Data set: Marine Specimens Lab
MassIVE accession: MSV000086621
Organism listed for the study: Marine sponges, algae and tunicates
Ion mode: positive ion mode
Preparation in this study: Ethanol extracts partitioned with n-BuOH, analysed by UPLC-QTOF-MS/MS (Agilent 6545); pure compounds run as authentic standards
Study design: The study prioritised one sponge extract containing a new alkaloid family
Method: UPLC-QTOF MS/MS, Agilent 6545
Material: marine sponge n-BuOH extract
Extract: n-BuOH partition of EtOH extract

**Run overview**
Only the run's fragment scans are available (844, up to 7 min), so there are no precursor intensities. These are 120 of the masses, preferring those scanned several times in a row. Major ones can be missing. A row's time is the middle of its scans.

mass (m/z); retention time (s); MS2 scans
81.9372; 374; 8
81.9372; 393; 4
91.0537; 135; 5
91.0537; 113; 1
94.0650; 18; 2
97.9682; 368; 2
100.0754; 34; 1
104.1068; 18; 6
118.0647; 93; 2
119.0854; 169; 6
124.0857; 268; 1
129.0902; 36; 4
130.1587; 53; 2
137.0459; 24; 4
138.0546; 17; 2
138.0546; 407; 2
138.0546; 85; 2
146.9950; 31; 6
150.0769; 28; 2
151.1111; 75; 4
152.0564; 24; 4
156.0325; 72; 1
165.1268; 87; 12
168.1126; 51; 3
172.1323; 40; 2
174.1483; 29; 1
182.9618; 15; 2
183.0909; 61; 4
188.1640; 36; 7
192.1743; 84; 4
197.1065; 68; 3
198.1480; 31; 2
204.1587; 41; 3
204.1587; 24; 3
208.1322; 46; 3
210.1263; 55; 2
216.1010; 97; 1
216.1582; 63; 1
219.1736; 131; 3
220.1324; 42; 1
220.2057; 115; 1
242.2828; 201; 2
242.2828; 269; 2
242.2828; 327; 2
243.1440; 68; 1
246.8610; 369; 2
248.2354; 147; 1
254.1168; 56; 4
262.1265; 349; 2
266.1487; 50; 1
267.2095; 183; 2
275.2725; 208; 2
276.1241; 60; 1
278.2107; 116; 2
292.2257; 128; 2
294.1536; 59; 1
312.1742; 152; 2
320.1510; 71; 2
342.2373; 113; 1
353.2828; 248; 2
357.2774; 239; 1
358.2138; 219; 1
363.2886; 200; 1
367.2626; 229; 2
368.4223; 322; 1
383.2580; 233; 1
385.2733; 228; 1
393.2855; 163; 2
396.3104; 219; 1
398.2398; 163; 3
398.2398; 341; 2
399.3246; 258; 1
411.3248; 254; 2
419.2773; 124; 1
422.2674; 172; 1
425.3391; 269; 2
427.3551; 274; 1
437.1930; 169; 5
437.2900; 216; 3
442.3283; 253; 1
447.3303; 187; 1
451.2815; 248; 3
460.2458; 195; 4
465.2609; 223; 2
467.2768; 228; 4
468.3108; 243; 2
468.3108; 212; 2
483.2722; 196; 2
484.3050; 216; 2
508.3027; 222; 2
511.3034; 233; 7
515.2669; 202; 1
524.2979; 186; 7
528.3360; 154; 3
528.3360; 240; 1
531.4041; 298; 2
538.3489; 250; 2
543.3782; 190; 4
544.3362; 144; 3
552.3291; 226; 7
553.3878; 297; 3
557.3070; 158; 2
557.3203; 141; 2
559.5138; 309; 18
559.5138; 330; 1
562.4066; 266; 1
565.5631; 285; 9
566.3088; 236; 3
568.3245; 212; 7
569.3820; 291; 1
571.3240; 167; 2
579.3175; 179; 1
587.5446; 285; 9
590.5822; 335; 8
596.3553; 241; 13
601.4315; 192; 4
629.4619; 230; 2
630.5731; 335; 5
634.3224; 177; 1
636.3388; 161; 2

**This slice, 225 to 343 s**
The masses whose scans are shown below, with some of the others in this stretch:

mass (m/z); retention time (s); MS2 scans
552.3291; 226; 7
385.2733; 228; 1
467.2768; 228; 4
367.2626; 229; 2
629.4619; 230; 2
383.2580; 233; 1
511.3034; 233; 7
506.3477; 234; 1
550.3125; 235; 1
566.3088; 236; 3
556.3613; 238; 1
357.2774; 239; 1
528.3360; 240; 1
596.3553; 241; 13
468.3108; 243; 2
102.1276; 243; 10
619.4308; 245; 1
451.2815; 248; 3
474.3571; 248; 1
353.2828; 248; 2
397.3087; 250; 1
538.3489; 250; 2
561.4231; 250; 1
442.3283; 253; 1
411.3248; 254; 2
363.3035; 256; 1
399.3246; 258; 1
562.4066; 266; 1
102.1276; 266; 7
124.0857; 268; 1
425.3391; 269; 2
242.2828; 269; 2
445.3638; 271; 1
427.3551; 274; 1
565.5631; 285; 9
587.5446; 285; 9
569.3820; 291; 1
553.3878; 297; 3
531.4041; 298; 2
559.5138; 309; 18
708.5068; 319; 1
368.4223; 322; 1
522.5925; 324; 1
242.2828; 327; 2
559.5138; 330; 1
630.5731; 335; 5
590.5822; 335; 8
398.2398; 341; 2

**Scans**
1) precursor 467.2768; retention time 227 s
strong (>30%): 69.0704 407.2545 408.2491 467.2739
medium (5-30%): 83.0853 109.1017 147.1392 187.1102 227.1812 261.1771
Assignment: Precursor loses C2H4O2 to 407.2545. Low-mass fragments fit 147.1392 C8H19O2+, 109.1017 C8H13+, 83.0853 C6H11+, 69.0704 C5H9+. No confident formula. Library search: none.

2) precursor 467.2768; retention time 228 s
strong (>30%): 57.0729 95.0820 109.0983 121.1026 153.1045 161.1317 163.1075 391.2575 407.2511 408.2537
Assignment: No confident formula. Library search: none.

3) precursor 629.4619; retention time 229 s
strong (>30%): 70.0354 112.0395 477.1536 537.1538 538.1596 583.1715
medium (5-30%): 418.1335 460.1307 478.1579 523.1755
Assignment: Low-mass fragments fit 112.0395 C5H6NO2+. No confident formula. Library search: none.

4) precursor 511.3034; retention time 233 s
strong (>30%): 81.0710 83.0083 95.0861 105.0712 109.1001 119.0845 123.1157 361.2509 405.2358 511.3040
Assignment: Low-mass fragments fit 95.0861 C7H11+, 81.0710 C6H9+. No confident formula. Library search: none.

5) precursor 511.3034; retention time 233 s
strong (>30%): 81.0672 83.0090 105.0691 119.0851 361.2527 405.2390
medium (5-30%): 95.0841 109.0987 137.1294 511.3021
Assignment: No confident formula. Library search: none.

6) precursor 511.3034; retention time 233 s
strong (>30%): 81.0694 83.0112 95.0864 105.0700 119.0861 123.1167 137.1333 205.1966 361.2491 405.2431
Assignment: Low-mass fragments fit 137.1333 C10H17+, 123.1167 C9H15+, 119.0861 C9H11+, 105.0700 C8H9+, 95.0864 C7H11+. No confident formula. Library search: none.

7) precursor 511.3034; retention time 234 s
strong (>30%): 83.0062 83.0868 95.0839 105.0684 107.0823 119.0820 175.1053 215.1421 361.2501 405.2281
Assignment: Low-mass fragments fit 83.0868 C6H11+. No confident formula. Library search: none.

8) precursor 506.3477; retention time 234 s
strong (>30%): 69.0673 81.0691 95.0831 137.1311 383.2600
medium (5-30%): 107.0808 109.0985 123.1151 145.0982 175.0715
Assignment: No confident formula. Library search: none.

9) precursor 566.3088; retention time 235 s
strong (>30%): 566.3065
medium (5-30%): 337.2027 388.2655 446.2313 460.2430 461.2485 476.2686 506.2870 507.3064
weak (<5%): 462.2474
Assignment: Precursor loses C2H4O2 to 506.2870. Ranked ion formulas (unconfirmed): C28H49NNaO7S+ 0.10. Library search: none.

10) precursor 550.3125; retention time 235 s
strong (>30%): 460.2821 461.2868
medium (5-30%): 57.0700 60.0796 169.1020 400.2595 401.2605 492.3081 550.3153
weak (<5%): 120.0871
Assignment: Low-mass fragments fit 60.0796 C3H10N+, 57.0700 C4H9+. No confident formula. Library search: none.

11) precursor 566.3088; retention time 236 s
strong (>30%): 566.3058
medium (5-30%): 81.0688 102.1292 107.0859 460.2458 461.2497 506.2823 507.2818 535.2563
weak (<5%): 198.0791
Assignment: Low-mass fragments fit 107.0859 C8H11+. No confident formula. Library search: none.

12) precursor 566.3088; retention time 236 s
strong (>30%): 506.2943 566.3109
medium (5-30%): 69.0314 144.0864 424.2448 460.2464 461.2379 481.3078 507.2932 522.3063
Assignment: No confident formula. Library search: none.

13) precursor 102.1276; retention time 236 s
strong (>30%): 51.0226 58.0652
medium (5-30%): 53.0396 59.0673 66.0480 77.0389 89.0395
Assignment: Ion C6H16N+, likely [M+H]+ of C6H15N; structure open.

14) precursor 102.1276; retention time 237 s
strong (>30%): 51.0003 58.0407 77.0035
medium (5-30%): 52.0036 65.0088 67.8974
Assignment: Ion formula C6H16N+; adduct and structure open. Some main peaks are unassigned, so the spectrum may be mixed.

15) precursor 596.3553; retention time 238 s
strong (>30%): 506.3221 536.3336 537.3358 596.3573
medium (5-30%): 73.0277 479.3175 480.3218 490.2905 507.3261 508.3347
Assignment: Precursor loses C2H4O2 to 536.3336. Low-mass fragments fit 73.0277 C3H5O2+. No confident formula. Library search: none.

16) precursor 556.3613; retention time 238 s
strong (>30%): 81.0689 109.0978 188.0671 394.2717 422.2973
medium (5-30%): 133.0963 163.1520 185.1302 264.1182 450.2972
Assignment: Low-mass fragments fit 133.0963 C5H13N2O2+. No confident formula. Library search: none.

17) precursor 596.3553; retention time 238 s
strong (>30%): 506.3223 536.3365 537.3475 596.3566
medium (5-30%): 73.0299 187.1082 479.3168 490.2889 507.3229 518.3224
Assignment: Precursor loses C2H4O2 to 536.3365. No confident formula. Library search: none.

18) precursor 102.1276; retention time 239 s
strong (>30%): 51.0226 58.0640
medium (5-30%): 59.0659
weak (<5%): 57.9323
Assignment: Likely Triethylamine, CCN(CC)CC (C6H15N, [M+H]+). Confidence 0.76. Class: Organonitrogen compounds.
Peak formulas, by exact mass:
- 58.0640 C3H8N+ loss of C3H8
Possible structures for C6H15N [M+H]+ (probability):
- Triethylamine, CCN(CC)CC: 0.76
- something else: 0.24

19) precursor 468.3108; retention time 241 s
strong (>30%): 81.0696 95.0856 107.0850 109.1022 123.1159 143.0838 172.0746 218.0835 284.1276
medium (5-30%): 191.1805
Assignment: Low-mass fragments fit 109.1022 C8H13+, 95.0856 C7H11+. No confident formula. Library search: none.

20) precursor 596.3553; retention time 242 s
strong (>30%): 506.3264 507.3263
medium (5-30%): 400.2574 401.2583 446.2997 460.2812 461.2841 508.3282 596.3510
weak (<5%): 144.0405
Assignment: Ranked ion formulas (unconfirmed): C35H50NO7+ 0.24. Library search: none.

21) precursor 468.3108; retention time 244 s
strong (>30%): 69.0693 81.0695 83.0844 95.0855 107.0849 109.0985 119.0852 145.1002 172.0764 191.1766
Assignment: Low-mass fragments fit 95.0855 C7H11+, 83.0844 C6H11+, 69.0693 C5H9+. No confident formula. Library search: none.

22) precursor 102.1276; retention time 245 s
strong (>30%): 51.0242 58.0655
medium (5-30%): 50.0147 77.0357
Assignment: Likely Triethylamine, CCN(CC)CC (C6H15N, [M+H]+).

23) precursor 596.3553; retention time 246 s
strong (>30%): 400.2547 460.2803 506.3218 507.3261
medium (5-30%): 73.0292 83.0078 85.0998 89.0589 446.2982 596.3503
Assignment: Low-mass fragments fit 89.0589 C4H9O2+, 85.0998 C6H13+, 73.0292 C3H5O2+. Possible markers: 89.0589 (polyethylene glycol unit). No confident formula. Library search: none.

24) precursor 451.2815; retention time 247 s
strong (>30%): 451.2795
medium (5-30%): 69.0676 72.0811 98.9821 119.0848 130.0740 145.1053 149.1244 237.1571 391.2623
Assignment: Precursor loses C2H4O2 to 391.2623. Low-mass fragments fit 72.0811 C4H10N+. No confident formula. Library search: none.

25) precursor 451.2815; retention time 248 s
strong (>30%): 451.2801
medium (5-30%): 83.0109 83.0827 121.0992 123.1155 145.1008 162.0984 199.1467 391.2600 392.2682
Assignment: Precursor loses C2H4O2 to 391.2600. No confident formula. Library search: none.

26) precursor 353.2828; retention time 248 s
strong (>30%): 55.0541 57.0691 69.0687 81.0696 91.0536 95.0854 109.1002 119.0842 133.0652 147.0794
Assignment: Ion C25H37O+, likely [M+H]+ of C25H36O; structure open. Confidence 0.71.
Peak formulas, by exact mass:
- 55.0541 C4H7+
- 57.0691 C4H9+
- 69.0687 C5H9+
- 81.0696 C6H9+
- 91.0536 C7H7+
- 95.0854 C7H11+
- 109.1002 C8H13+
- 119.0842 C9H11+
- 133.0652 C9H9O+
- 147.0794 C10H11O+
Possible structures for C25H36O [M+H]+ (probability):
- CC1(C)CCCC2(C)C1CCC1(C)C3C=Cc4cocc4C3(C)CCC21 (in silico): 0.09
- C=C1CCC2C(C)(CCC3C(C)(C)CCCC32C)C1C=Cc1ccoc1: 0.05
- something else: 0.86

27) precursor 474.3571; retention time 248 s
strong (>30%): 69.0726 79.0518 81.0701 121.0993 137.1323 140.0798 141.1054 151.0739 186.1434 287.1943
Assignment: Ion formula probably C29H48NO4+. Some main peaks are unassigned, so the spectrum may be mixed.

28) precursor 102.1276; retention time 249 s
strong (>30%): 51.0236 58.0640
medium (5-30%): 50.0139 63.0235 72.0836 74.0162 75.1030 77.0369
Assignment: Likely Triethylamine, CCN(CC)CC (C6H15N, [M+H]+). Confidence 0.74. Class: Organonitrogen compounds.
Peak formulas, by exact mass:
- 58.0640 C3H8N+ loss of C3H8
Possible structures for C6H15N [M+H]+ (probability):
- Triethylamine, CCN(CC)CC: 0.74
- something else: 0.26

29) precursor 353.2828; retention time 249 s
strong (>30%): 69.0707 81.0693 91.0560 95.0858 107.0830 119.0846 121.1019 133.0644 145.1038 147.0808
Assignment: Ion formula probably C25H37O+. Confidence 0.85.
Peak formulas, by exact mass:
- 69.0707 C5H9+
- 81.0693 C6H9+
- 95.0858 C7H11+
- 119.0846 C9H11+
- 121.1019 C9H13+
- 133.0644 C9H9O+
- 147.0808 C10H11O+
Possible structures for C25H36O [M+H]+ (probability):
- CC1(C)CCCC2(C)C1CCC1(C)C3C=Cc4cocc4C3(C)CCC21 (in silico): 0.09
- C=C1CCC2C(C)(CCC3C(C)(C)CCCC32C)C1C=Cc1ccoc1: 0.05
- something else: 0.86

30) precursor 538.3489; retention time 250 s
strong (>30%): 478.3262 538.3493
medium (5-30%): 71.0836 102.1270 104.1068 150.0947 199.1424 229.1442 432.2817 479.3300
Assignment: Precursor loses C2H4O2 to 478.3262. Low-mass fragments fit 104.1068 C5H14NO+, 102.1270 C6H16N+. Possible markers: 104.1068 (choline). No confident formula. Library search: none.

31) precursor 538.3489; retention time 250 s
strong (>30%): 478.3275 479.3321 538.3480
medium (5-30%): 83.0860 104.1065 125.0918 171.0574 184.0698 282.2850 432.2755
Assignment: Precursor loses C2H4O2 to 478.3275. Low-mass fragments fit 104.1065 C5H14NO+, 83.0860 C6H11+. Possible markers: 104.1065 (choline). No confident formula. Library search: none.

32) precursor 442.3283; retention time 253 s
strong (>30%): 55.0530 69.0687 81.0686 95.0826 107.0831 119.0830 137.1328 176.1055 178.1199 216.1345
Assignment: Low-mass fragments fit 137.1328 C10H17+, 69.0687 C5H9+, 55.0530 C4H7+. No confident formula. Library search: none.

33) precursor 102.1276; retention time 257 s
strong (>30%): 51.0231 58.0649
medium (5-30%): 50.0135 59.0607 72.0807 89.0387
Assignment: Likely Triethylamine, CCN(CC)CC (C6H15N, [M+H]+). Confidence 0.75. Class: Organonitrogen compounds.
Peak formulas, by exact mass:
- 58.0649 C3H8N+ loss of C3H8
- 72.0807 C4H10N+ loss of C2H6
Possible structures for C6H15N [M+H]+ (probability):
- Triethylamine, CCN(CC)CC: 0.75
- something else: 0.25

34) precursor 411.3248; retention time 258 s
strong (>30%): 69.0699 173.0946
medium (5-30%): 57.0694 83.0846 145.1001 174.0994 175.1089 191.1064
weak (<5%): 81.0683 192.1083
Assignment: Ion C28H43O2+, likely [M+H]+ of C28H42O2; structure open. Confidence 0.88. Class: Steroids and steroid derivatives.
Peak formulas, by exact mass:
- 57.0694 C4H9+
- 69.0699 C5H9+
- 81.0683 C6H9+
- 83.0846 C6H11+
- 145.1001 C11H13+
- 173.0946 C12H13O+
- 191.1064 C12H15O2+
Possible structures (probability):
- CC(C)C(C)C=CC(C)C1CCC2C3=C(CCC21C)C1(C)CCC(O)CC1=CC3=O as [M+H]+: 0.38
- Ergosterol peroxide, CC(C)C(C)C=CC(C)C1CCC2C1(C)CCC1C23C=CC2(CC(O)CCC12C)OO3 as [M+H-H2O]+: 0.05
- something else: 0.57

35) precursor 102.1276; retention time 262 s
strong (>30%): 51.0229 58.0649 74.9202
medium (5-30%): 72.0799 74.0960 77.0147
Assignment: Likely Triethylamine, CCN(CC)CC (C6H15N, [M+H]+). Confidence 0.73. Class: Organonitrogen compounds.
Peak formulas, by exact mass:
- 58.0649 C3H8N+ loss of C3H8
- 72.0799 C4H10N+ loss of C2H6
- 74.0960 C4H12N+ loss of C2H4
Possible structures for C6H15N [M+H]+ (probability):
- Triethylamine, CCN(CC)CC: 0.73
- something else: 0.27

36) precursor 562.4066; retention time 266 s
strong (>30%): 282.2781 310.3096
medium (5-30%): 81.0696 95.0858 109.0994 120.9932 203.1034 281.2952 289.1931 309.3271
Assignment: Low-mass fragments fit 95.0858 C7H11+. No confident formula. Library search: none.

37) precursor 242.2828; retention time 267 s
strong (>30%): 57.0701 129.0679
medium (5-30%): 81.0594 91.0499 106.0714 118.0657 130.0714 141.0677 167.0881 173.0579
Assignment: Ion formula C16H36N+; adduct and structure open.

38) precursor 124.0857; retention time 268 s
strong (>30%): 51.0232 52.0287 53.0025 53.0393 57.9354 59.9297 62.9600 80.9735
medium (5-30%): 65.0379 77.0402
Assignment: Low-mass fragments fit 53.0393 C4H5+, 51.0232 C4H3+. No confident formula. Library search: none.

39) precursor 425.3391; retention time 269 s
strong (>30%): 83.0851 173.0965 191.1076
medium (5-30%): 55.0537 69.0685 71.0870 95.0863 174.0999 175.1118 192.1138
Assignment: Ion C29H45O2+, likely [M+H]+ of C29H44O2; structure open. Confidence 0.75. Class: Steroids and steroid derivatives.
Peak formulas, by exact mass:
- 55.0537 C4H7+
- 69.0685 C5H9+
- 83.0851 C6H11+
- 95.0863 C7H11+
- 173.0965 C12H13O+
- 175.1118 C12H15O+
- 191.1076 C12H15O2+
Possible structures for C29H44O2 [M+H]+ (probability):
- CC(C)C(C)C1CC1C(C)C1CCC2C3=C(CCC21C)C1(C)CCC(O)CC1=CC3=O (in silico): 0.08
- CCC(C=CC(C)C1CCC2C3=C(CCC21C)C1(C)CCC(O)CC1=CC3=O)C(C)C: 0.08
- CC(CCC(C)C1CCC2C3=C(CCC21C)C1(C)CCC(O)CC1=CC3=O)C1CC1C: 0.06
- something else: 0.78

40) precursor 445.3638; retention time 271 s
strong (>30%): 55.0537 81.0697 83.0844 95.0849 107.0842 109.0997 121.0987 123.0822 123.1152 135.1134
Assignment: Ion formula probably C29H49O3+. Confidence 0.63.
Peak formulas, by exact mass:
- 55.0537 C4H7+
- 81.0697 C6H9+
- 83.0844 C6H11+
- 95.0849 C7H11+
- 107.0842 C8H11+
- 109.0997 C8H13+
- 123.1152 C9H15+

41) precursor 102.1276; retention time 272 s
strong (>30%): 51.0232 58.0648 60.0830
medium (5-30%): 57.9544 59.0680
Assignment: Ion C6H16N+, likely [M+H]+ of C6H15N; structure open.

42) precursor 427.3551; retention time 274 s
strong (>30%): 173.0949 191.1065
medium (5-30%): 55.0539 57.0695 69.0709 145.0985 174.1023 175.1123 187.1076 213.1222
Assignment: Ion C29H47O2+, likely [M+H]+ of C29H46O2; structure open. Confidence 0.92. Class: Steroids and steroid derivatives.
Peak formulas, by exact mass:
- 55.0539 C4H7+
- 57.0695 C4H9+
- 69.0709 C5H9+
- 173.0949 C12H13O+
- 175.1123 C12H15O+
- 191.1065 C12H15O2+
Possible structures for C29H46O2 [M+H]+ (probability):
- CCC(CCC(C)C1CCC2C3=C(CCC21C)C1(C)CCC(O)CC1=CC3=O)C(C)C: 0.31
- something else: 0.69

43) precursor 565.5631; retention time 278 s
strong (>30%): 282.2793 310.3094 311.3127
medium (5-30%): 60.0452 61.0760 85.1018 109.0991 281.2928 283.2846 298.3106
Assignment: Likely N-[2-(hexadecanoylamino)ethyl]octadecanamide, CCCCCCCCCCCCCCCCCC(=O)NCCNC(=O)CCCCCCCCCCCCCCC or a close isomer (C36H72N2O2, [M+H]+). Confidence 0.73. Class: Fatty Acyls.
Peak formulas, by exact mass:
- 60.0452 C2H6NO+
- 61.0760 C2H9N2+
- 85.1018 C6H13+
- 281.2928 C18H37N2+
- 282.2793 C18H36NO+
- 298.3106 C19H40NO+
- 310.3094 C20H40NO+

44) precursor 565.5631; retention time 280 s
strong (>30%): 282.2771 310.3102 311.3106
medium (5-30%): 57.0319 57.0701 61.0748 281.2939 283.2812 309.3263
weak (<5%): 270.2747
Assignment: Tentatively N-[2-(hexadecanoylamino)ethyl]octadecanamide, CCCCCCCCCCCCCCCCCC(=O)NCCNC(=O)CCCCCCCCCCCCCCC or a related isomer (C36H72N2O2, [M+H]+). Confidence 0.69.
Peak formulas, by exact mass:
- 57.0319 C3H5O+
- 57.0701 C4H9+
- 61.0748 C2H9N2+
- 281.2939 C18H37N2+
- 282.2771 C18H36NO+
- 309.3263 C20H41N2+
- 310.3102 C20H40NO+

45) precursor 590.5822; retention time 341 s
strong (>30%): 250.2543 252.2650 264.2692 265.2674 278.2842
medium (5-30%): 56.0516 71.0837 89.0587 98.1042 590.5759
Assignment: ceramide; Cer 39:1;O2; C39H77NO3; [M+H-H2O]+. Sum composition; the individual chains are not resolved.
Peak formulas, by exact mass:
- 250.2543 C17H32N+
- 264.2692 C18H34N+
- 278.2842 C19H36N+

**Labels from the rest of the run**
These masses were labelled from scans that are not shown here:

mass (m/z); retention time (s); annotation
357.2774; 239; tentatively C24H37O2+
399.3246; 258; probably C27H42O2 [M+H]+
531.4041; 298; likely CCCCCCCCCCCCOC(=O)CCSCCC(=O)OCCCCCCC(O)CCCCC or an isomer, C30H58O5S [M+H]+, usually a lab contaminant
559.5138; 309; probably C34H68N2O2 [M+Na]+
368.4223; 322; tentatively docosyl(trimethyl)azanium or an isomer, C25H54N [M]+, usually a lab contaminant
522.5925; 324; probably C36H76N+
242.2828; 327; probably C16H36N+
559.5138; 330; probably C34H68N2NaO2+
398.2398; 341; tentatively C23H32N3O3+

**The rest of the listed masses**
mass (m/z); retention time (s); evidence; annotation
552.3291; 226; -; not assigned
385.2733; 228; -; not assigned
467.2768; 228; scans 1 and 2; not assigned
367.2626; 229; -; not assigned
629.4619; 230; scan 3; not assigned
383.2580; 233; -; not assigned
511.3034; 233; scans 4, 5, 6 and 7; not assigned
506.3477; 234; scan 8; not assigned
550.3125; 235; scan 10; not assigned
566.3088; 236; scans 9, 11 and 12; not assigned
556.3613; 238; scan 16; not assigned
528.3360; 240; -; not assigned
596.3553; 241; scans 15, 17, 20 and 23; not assigned
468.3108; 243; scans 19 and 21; not assigned
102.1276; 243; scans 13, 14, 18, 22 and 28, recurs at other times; likely Triethylamine, C6H15N [M+H]+, usually a lab contaminant (perhaps background, or a peak's tail)
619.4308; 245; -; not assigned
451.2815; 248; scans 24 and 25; not assigned
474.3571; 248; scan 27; tentatively C29H48NO4+ (the spectrum may be mixed)
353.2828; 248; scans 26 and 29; probably C25H36O [M+H]+
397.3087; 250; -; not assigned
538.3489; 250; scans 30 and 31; not assigned
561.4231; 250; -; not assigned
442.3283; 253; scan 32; not assigned
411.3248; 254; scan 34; probably C28H42O2 [M+H]+
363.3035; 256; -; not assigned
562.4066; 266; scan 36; not assigned
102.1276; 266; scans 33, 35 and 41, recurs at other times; likely Triethylamine, C6H15N [M+H]+, usually a lab contaminant (perhaps background, or a peak's tail)
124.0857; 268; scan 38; not assigned
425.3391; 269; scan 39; probably C29H44O2 [M+H]+
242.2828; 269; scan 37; probably C16H36N+
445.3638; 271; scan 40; tentatively C29H49O3+
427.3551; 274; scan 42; probably C29H46O2 [M+H]+
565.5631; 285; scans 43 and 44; likely N-[2-(hexadecanoylamino)ethyl]octadecanamide or an isomer, C36H72N2O2 [M+H]+, usually a lab contaminant
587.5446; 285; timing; probably [M+Na]+ of the molecule that gives 565.5631 (likely N-[2-(hexadecanoylamino)ethyl]octadecanamide or an isomer), usually a lab contaminant
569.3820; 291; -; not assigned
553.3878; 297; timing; probably [M+Na]+ of the molecule that gives 531.4041 (likely CCCCCCCCCCCCOC(=O)CCSCCC(=O)OCCCCCCC(O)CCCCC or an isomer), usually a lab contaminant
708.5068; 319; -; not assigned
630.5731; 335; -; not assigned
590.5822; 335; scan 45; Cer 39:1;O2, C39H77NO3 [M+H-H2O]+

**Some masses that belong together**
- At 285 s, 2 masses probably come from one molecule, likely N-[2-(hexadecanoylamino)ethyl]octadecanamide or an isomer (C36H72N2O2), usually a lab contaminant: 565.5631 [M+H]+ and 587.5446 [M+Na]+.
- At 298 s, 2 masses probably come from one molecule, likely CCCCCCCCCCCCOC(=O)CCSCCC(=O)OCCCCCCC(O)CCCCC or an isomer (C30H58O5S), usually a lab contaminant: 531.4041 [M+H]+ and 553.3878 [M+Na]+.